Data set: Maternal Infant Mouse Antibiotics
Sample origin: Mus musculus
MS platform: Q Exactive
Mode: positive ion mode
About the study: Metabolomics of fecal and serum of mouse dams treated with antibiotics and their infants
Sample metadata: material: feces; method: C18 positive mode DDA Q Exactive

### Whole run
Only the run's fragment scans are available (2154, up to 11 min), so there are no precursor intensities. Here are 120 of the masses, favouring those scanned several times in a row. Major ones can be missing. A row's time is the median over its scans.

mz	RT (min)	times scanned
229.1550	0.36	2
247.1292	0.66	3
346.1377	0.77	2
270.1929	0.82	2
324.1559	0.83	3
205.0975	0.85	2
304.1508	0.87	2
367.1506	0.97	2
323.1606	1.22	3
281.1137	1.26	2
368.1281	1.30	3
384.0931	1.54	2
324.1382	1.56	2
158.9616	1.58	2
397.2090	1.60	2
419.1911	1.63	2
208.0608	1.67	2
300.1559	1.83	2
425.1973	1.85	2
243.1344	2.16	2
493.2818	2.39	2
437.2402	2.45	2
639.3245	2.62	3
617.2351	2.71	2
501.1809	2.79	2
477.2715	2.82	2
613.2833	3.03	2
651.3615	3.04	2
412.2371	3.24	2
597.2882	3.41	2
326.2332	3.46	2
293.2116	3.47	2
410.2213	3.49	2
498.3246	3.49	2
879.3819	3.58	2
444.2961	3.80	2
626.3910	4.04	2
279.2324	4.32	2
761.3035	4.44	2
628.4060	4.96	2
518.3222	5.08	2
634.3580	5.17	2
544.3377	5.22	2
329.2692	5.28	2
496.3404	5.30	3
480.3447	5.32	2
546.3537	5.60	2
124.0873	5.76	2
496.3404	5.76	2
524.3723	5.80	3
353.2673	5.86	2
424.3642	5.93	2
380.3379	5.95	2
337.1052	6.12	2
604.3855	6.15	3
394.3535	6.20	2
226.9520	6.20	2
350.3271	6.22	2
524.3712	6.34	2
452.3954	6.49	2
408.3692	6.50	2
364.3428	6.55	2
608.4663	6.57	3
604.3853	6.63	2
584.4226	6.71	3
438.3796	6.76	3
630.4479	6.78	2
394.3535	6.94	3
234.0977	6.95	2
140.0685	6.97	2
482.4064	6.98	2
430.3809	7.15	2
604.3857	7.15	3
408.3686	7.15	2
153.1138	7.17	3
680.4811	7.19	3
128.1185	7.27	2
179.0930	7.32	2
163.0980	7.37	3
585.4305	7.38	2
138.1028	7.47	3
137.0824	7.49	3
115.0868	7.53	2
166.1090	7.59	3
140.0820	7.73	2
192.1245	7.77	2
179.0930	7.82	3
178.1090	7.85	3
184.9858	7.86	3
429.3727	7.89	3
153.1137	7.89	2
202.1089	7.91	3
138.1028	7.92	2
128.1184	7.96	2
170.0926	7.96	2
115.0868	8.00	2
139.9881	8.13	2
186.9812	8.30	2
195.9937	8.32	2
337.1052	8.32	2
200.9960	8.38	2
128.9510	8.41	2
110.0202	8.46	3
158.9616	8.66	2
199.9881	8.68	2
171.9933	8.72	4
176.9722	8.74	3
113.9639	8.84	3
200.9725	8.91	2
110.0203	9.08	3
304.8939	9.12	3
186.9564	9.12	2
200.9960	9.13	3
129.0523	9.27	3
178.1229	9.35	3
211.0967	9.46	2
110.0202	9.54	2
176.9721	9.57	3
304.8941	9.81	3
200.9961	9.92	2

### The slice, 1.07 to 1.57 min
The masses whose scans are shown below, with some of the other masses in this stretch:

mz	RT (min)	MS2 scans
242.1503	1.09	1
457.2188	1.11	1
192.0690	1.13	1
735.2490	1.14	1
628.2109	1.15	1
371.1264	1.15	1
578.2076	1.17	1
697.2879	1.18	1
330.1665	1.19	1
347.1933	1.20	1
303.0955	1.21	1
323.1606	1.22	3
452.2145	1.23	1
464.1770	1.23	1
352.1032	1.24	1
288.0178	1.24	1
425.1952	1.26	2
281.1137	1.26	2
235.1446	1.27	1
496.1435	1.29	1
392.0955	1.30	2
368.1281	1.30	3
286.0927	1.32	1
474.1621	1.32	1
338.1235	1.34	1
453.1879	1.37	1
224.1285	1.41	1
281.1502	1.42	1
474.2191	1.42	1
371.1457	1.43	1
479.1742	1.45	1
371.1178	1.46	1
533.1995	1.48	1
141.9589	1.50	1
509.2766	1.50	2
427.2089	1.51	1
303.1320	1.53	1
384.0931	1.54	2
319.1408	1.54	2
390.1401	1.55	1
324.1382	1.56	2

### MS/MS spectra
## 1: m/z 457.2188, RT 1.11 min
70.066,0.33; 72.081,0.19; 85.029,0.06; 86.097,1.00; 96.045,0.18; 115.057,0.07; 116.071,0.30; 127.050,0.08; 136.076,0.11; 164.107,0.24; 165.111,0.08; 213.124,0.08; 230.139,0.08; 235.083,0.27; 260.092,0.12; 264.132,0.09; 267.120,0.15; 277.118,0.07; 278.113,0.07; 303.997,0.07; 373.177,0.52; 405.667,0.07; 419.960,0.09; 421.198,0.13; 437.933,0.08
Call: Mass differences fit 2 H2O to 421.198. Small ions: 164.107 C10H14NO+, 136.076 C8H10NO+, 127.050 C5H7N2O2+, 116.071 C5H10NO2+, 96.045 C5H6NO+, 86.097 C5H12N+, 85.029 C4H5O2+, 72.081 C4H10N+, 70.066 C4H8N+. Often a marker: 86.097 (leucine or isoleucine immonium), 70.066 (proline immonium); isomers are possible.

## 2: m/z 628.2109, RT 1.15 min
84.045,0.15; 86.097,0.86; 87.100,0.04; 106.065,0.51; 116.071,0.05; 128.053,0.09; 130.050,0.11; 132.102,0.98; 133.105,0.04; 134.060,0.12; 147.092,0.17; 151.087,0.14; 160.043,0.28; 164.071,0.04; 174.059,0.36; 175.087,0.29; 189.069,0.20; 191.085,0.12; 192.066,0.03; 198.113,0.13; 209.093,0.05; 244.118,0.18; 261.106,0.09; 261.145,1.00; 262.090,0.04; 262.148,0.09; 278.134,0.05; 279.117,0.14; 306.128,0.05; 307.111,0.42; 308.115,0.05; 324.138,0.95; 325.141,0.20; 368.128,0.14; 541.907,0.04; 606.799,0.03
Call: Small ions: 151.087 C8H11N2O+, 147.092 C9H11N2+, 132.102 C6H14NO2+, 130.050 C5H8NO3+, 116.071 C5H10NO2+, 106.065 C7H8N+, 86.097 C5H12N+, 84.045 C4H6NO+. Often a marker: 86.097 (leucine or isoleucine immonium); isomers are possible.

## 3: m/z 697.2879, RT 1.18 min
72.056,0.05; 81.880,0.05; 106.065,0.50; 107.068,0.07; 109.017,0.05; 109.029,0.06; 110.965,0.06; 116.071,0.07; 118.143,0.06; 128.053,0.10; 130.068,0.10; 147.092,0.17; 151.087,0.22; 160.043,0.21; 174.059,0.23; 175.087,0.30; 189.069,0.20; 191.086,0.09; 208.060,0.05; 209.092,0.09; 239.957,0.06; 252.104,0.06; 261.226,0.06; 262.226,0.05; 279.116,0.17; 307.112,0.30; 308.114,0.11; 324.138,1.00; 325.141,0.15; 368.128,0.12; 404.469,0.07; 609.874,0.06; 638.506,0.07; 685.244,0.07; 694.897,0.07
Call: Small ions: 151.087 C8H11N2O+, 147.092 C9H11N2+, 116.071 C5H10NO2+, 109.029 C6H5O2+, 106.065 C7H8N+, 72.056 C2H6N3+.

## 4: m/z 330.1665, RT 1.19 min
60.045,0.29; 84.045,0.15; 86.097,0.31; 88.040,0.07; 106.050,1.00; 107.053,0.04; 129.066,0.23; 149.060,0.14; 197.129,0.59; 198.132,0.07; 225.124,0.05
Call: Composition C14H24N3O6+; not identified further. Likely class: Carboxylic acids and derivatives.
Annotated peaks:
- 60.045 = C2H6NO+
- 84.045 = C4H6NO+
- 86.097 = C5H12N+
- 88.040 = C3H6NO2+
- 106.050 = C3H8NO3+
- 129.066 = C5H9N2O2+
- 149.060 = C9H9O2+
- 197.129 = C10H17N2O2+
- 225.124 = C11H17N2O3+
Structure candidates, most likely first:
- Glu-Leu-Ser, CC(C)CC(NC(=O)C(N)CCC(=O)O)C(=O)NC(CO)C(=O)O as [M+H-H2O]+ 12%
- CC(C)CC(NC(=O)C1CCC(=O)N1)C(=O)NC(CO)C(=O)O as [M+H]+ (in silico) 7%
- Glu-Ile-Ser, CCC(C)C(NC(=O)C(N)CCC(=O)O)C(=O)NC(CO)C(=O)O as [M+H-H2O]+ 4%
- other 77%

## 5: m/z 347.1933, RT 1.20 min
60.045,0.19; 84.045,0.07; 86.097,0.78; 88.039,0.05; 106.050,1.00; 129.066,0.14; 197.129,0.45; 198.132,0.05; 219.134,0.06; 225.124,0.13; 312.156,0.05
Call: Ion C14H27N4O6+, likely [M+NH4]+ of C14H23N3O6; structure open.
Annotated peaks:
- 60.045 = C2H6NO+
- 84.045 = C4H6NO+
- 86.097 = C5H12N+
- 88.039 = C3H6NO2+
- 106.050 = C3H8NO3+
- 129.066 = C5H9N2O2+
- 197.129 = C10H17N2O2+
- 219.134 = C9H19N2O4+
- 225.124 = C11H17N2O3+
- 312.156 = C14H22N3O5+ loss of H2O + NH3
Structure candidates, most likely first:
- Gln-Ile-Ser, CCC(C)C(NC(=O)C(N)CCC(N)=O)C(=O)NC(CO)C(=O)O as [M+H]+ 5%
- Gln-Leu-Ser, CC(C)CC(NC(=O)C(N)CCC(N)=O)C(=O)NC(CO)C(=O)O as [M+H]+ 5%
- CC(C)CC(NC(=O)C1CCC(=O)N1)C(=O)NC(CO)C(=O)O as [M+NH4]+ (in silico) 4%
- other 86%

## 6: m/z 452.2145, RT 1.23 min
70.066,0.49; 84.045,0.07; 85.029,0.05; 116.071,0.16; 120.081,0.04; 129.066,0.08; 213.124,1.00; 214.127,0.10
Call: Composition C20H30N5O7+; not identified further. Likely class: Polypeptides.
Annotated peaks:
- 70.066 = C4H8N+
- 84.045 = C4H6NO+
- 85.029 = C4H5O2+
- 116.071 = C5H10NO2+
- 129.066 = C5H9N2O2+
- 213.124 = C10H17N2O3+

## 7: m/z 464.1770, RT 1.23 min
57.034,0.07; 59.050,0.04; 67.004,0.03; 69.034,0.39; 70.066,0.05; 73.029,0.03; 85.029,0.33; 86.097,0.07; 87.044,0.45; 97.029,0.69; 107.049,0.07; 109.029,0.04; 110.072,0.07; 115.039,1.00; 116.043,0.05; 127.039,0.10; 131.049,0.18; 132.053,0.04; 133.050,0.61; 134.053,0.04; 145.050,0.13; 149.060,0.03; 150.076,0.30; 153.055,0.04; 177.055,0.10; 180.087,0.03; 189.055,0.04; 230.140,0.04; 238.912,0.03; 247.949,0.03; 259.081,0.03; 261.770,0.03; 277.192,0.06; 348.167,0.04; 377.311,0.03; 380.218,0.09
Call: Composition C19H30NO12+; not identified further. Likely class: Organooxygen compounds.
Annotated peaks:
- 57.034 = C3H5O+
- 69.034 = C4H5O+
- 85.029 = C4H5O2+
- 87.044 = C4H7O2+
- 97.029 = C5H5O2+
- 107.049 = C7H7O+
- 109.029 = C6H5O2+
- 115.039 = C5H7O3+
- 127.039 = C6H7O3+
- 131.049 = C9H7O+
- 133.050 = C5H9O4+
- 145.050 = C6H9O4+
- 150.076 = C5H12NO4+
- 177.055 = C10H9O3+
- 189.055 = C11H9O3+

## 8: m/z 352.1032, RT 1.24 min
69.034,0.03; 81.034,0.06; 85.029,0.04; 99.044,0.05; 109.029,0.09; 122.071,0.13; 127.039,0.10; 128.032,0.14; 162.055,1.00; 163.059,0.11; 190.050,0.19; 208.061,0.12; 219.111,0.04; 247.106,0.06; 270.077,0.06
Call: Composition C16H18NO8+; not identified further. Another ion of the same compound would help confirm this.
Annotated peaks:
- 81.034 = C5H5O+
- 85.029 = C4H5O2+
- 99.044 = C5H7O2+
- 109.029 = C6H5O2+
- 127.039 = C6H7O3+
- 162.055 = C9H8NO2+
- 190.050 = C10H8NO3+
- 208.061 = C10H10NO4+
- 270.077 = C15H12NO4+

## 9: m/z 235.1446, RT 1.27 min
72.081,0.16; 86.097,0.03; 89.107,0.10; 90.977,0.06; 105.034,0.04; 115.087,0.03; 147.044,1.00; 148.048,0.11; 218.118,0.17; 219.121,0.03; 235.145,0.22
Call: Tentative: Coumaroyl putrescin (C13H18N2O2, [M+H]+), NCCCCNC(=O)C=Cc1ccc(O)cc1, or a close isomer.
Annotated peaks:
- 89.107 = C4H13N2+
- 147.044 = C9H7O2+ loss of C4H12N2
- 218.118 = C13H16NO2+ loss of NH3
- 235.145 = C13H19N2O2+ precursor

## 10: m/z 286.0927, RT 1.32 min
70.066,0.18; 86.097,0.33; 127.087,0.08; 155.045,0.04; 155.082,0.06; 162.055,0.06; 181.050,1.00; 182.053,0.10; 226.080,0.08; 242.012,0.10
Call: Ion C12H16NO7+, likely [M+H]+ of C12H15NO7; structure open.
Annotated peaks:
- 70.066 = C4H8N+
- 86.097 = C5H12N+
- 162.055 = C9H8NO2+
- 181.050 = C9H9O4+
Structure candidates for C12H15NO7 [M+H]+, most likely first:
- COc1cc(C(=O)NC(CO)C(=O)O)cc(OC)c1O (in silico) 16%
- other 84%

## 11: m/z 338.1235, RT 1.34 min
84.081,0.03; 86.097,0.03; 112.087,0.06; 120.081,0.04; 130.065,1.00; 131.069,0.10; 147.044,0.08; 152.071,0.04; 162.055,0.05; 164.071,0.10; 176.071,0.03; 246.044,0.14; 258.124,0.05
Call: Ion C16H20NO7+, likely [M+H]+ of C16H19NO7; structure open.
Annotated peaks:
- 120.081 = C8H10N+
- 130.065 = C9H8N+
- 147.044 = C9H7O2+
- 162.055 = C9H8NO2+
- 164.071 = C9H10NO2+
Structure candidates for C16H19NO7 [M+H]+, most likely first:
- 1-DL-(Indole-3-acetyl)-myo-inositol, O=C(Cc1c[nH]c2ccccc12)OC1C(O)C(O)C(O)C(O)C1O 27%
- Iaa-glucose, O=C(Cc1c[nH]c2ccccc12)OC1OC(CO)C(O)C(O)C1O 11%
- other 62%

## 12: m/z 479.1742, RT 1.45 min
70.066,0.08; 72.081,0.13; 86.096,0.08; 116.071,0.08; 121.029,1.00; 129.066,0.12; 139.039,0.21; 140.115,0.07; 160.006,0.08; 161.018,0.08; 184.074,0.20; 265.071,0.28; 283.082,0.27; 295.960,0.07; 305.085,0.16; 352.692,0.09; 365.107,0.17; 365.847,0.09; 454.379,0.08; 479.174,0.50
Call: Ion C18H32NaO13+, likely [M+Na]+ of C18H32O13; structure open. Another ion of the same compound would help confirm this.
Annotated peaks:
- 121.029 = C7H5O2+
- 139.039 = C7H7O3+
- 305.085 = C10H18NaO9+
- 365.107 = C12H22NaO11+
- 479.174 = C18H32NaO13+ precursor

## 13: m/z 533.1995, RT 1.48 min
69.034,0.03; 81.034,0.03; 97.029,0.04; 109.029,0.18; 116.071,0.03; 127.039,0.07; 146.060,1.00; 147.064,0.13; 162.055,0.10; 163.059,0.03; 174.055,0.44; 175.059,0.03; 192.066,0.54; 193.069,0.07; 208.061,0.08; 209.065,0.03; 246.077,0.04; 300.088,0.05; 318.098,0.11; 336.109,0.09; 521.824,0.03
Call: Ion C22H33N2O13+, likely [M+NH4]+ of C22H29NO13; structure open.
Annotated peaks:
- 109.029 = C6H5O2+
- 127.039 = C6H7O3+
- 146.060 = C9H8NO+
- 162.055 = C9H8NO2+
- 174.055 = C10H8NO2+
- 192.066 = C10H10NO3+
- 208.061 = C10H10NO4+
- 336.109 = C16H18NO7+

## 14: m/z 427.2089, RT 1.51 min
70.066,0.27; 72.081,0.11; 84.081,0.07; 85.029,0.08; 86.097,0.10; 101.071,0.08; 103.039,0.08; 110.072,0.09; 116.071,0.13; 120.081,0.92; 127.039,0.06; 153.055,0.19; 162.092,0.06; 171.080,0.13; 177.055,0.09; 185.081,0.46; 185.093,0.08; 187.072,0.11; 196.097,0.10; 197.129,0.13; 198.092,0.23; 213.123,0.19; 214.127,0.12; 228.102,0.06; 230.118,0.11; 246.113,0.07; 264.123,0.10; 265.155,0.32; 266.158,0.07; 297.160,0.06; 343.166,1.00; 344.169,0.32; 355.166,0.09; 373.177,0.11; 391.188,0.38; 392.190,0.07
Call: Ion C20H31N2O8+, likely [M+H]+ of C20H30N2O8; structure open. Likely class: Carboxylic acids and derivatives.
Annotated peaks:
- 70.066 = C4H8N+
- 72.081 = C4H10N+
- 84.081 = C5H10N+
- 85.029 = C4H5O2+
- 86.097 = C5H12N+
- 101.071 = C4H9N2O+
- 103.039 = C4H7O3+
- 116.071 = C5H10NO2+
- 120.081 = C8H10N+
- 127.039 = C6H7O3+
- 153.055 = C8H9O3+
- 162.092 = C10H12NO+
- 171.080 = C12H11O+
- 177.055 = C10H9O3+
- 185.081 = C9H13O4+
- 185.093 = C8H13N2O3+
- 187.072 = C7H11N2O4+
- 196.097 = C10H14NO3+
- 197.129 = C10H17N2O2+
- 198.092 = C13H12NO+
- 213.123 = C10H17N2O3+
- 228.102 = C14H14NO2+
- 230.118 = C14H16NO2+
- 246.113 = C14H16NO3+
- 264.123 = C14H18NO4+
- 265.155 = C14H21N2O3+
- 297.160 = C18H21N2O2+
- 343.166 = C19H23N2O4+
- 355.166 = C20H23N2O4+
- 373.177 = C20H25N2O5+ loss of 3 H2O
- 391.188 = C20H27N2O6+ loss of 2 H2O
Structure candidates for C20H30N2O8 [M+H]+, most likely first:
- CC(C)C(NC(=O)C(Cc1ccccc1)NCC(=O)C(O)C(O)C(O)CO)C(=O)O (in silico) 13%
- other 87%

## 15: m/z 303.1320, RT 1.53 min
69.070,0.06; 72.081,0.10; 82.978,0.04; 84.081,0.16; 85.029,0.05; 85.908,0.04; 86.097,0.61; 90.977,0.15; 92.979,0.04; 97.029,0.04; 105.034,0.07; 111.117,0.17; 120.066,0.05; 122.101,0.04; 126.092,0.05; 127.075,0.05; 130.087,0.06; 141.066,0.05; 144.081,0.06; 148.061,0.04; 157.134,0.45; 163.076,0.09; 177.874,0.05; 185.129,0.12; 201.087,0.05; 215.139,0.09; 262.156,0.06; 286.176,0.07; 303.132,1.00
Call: [M+Na]+ of C14H20N2O4; a weak lead is COc1cc(C=CC(=O)NCC(O)CCN)ccc1O or something close to it. Another ion of the same compound would help confirm this.
Annotated peaks:
- 69.070 = C5H9+
- 72.081 = C4H10N+
- 84.081 = C5H10N+
- 85.029 = C4H5O2+
- 86.097 = C5H12N+
- 97.029 = C5H5O2+
- 105.034 = C7H5O+
- 111.117 = C8H15+
- 120.066 = C4H10NO3+
- 126.092 = C7H12NO+
- 127.075 = C7H11O2+
- 130.087 = C6H12NO2+
- 141.066 = C6H9N2O2+
- 144.081 = C10H10N+
- 148.061 = C5H10NO4+
- 157.134 = C8H17N2O+
- 163.076 = C10H11O2+
- 185.129 = C9H17N2O2+
- 201.087 = C8H13N2O4+
- 215.139 = C10H19N2O3+ loss of C4HNaO
- 303.132 = C14H20N2NaO4+ precursor

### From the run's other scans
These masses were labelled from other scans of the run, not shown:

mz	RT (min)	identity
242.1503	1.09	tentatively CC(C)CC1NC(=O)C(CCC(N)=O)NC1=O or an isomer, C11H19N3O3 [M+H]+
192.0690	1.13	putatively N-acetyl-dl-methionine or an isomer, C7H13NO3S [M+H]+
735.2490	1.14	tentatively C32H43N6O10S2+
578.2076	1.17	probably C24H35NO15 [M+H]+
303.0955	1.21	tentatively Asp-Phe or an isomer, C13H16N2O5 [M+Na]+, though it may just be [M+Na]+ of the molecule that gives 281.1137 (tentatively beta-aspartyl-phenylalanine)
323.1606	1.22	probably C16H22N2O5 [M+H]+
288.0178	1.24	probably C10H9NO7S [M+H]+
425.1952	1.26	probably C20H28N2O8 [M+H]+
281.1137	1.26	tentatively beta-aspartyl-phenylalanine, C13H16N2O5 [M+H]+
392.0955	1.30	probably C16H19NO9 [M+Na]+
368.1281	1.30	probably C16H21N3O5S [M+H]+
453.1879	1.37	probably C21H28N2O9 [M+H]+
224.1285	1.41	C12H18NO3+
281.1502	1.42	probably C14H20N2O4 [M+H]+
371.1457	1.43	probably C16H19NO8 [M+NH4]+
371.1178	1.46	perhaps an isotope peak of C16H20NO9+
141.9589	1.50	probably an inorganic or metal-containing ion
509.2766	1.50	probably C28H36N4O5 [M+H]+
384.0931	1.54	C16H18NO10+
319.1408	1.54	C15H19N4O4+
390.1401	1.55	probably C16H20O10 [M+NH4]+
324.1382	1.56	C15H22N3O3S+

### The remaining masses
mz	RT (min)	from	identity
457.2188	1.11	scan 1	not assigned
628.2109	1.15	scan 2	not assigned
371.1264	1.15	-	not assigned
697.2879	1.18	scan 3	not assigned
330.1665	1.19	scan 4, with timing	probably [M+H]+ of the molecule that gives 347.1933 (C14H23N3O6)
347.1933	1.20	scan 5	probably C14H23N3O6 [M+NH4]+
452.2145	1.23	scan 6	C20H30N5O7+
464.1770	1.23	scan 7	C19H30NO12+
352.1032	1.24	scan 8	probably C16H18NO8+
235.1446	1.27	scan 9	tentatively Coumaroyl putrescin or an isomer, C13H18N2O2 [M+H]+
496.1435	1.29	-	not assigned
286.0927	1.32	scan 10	probably C12H15NO7 [M+H]+
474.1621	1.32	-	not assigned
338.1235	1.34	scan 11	probably C16H19NO7 [M+H]+
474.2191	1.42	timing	probably [M+NH4]+ of the molecule that gives 479.1742 (C18H32O13)
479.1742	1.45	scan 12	probably C18H32O13 [M+Na]+
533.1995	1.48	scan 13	probably C22H29NO13 [M+NH4]+
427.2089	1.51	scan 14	probably C20H30N2O8 [M+H]+
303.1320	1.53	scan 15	tentatively COc1cc(C=CC(=O)NCC(O)CCN)ccc1O or an isomer, C14H20N2O4 [M+Na]+

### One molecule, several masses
- At 1.20 min, 2 masses probably come from one molecule, C14H23N3O6: 347.1933 [M+NH4]+ and 330.1665 [M+H]+.
- At 1.45 min, 2 masses probably come from one molecule, C18H32O13: 479.1742 [M+Na]+ and 474.2191 [M+NH4]+.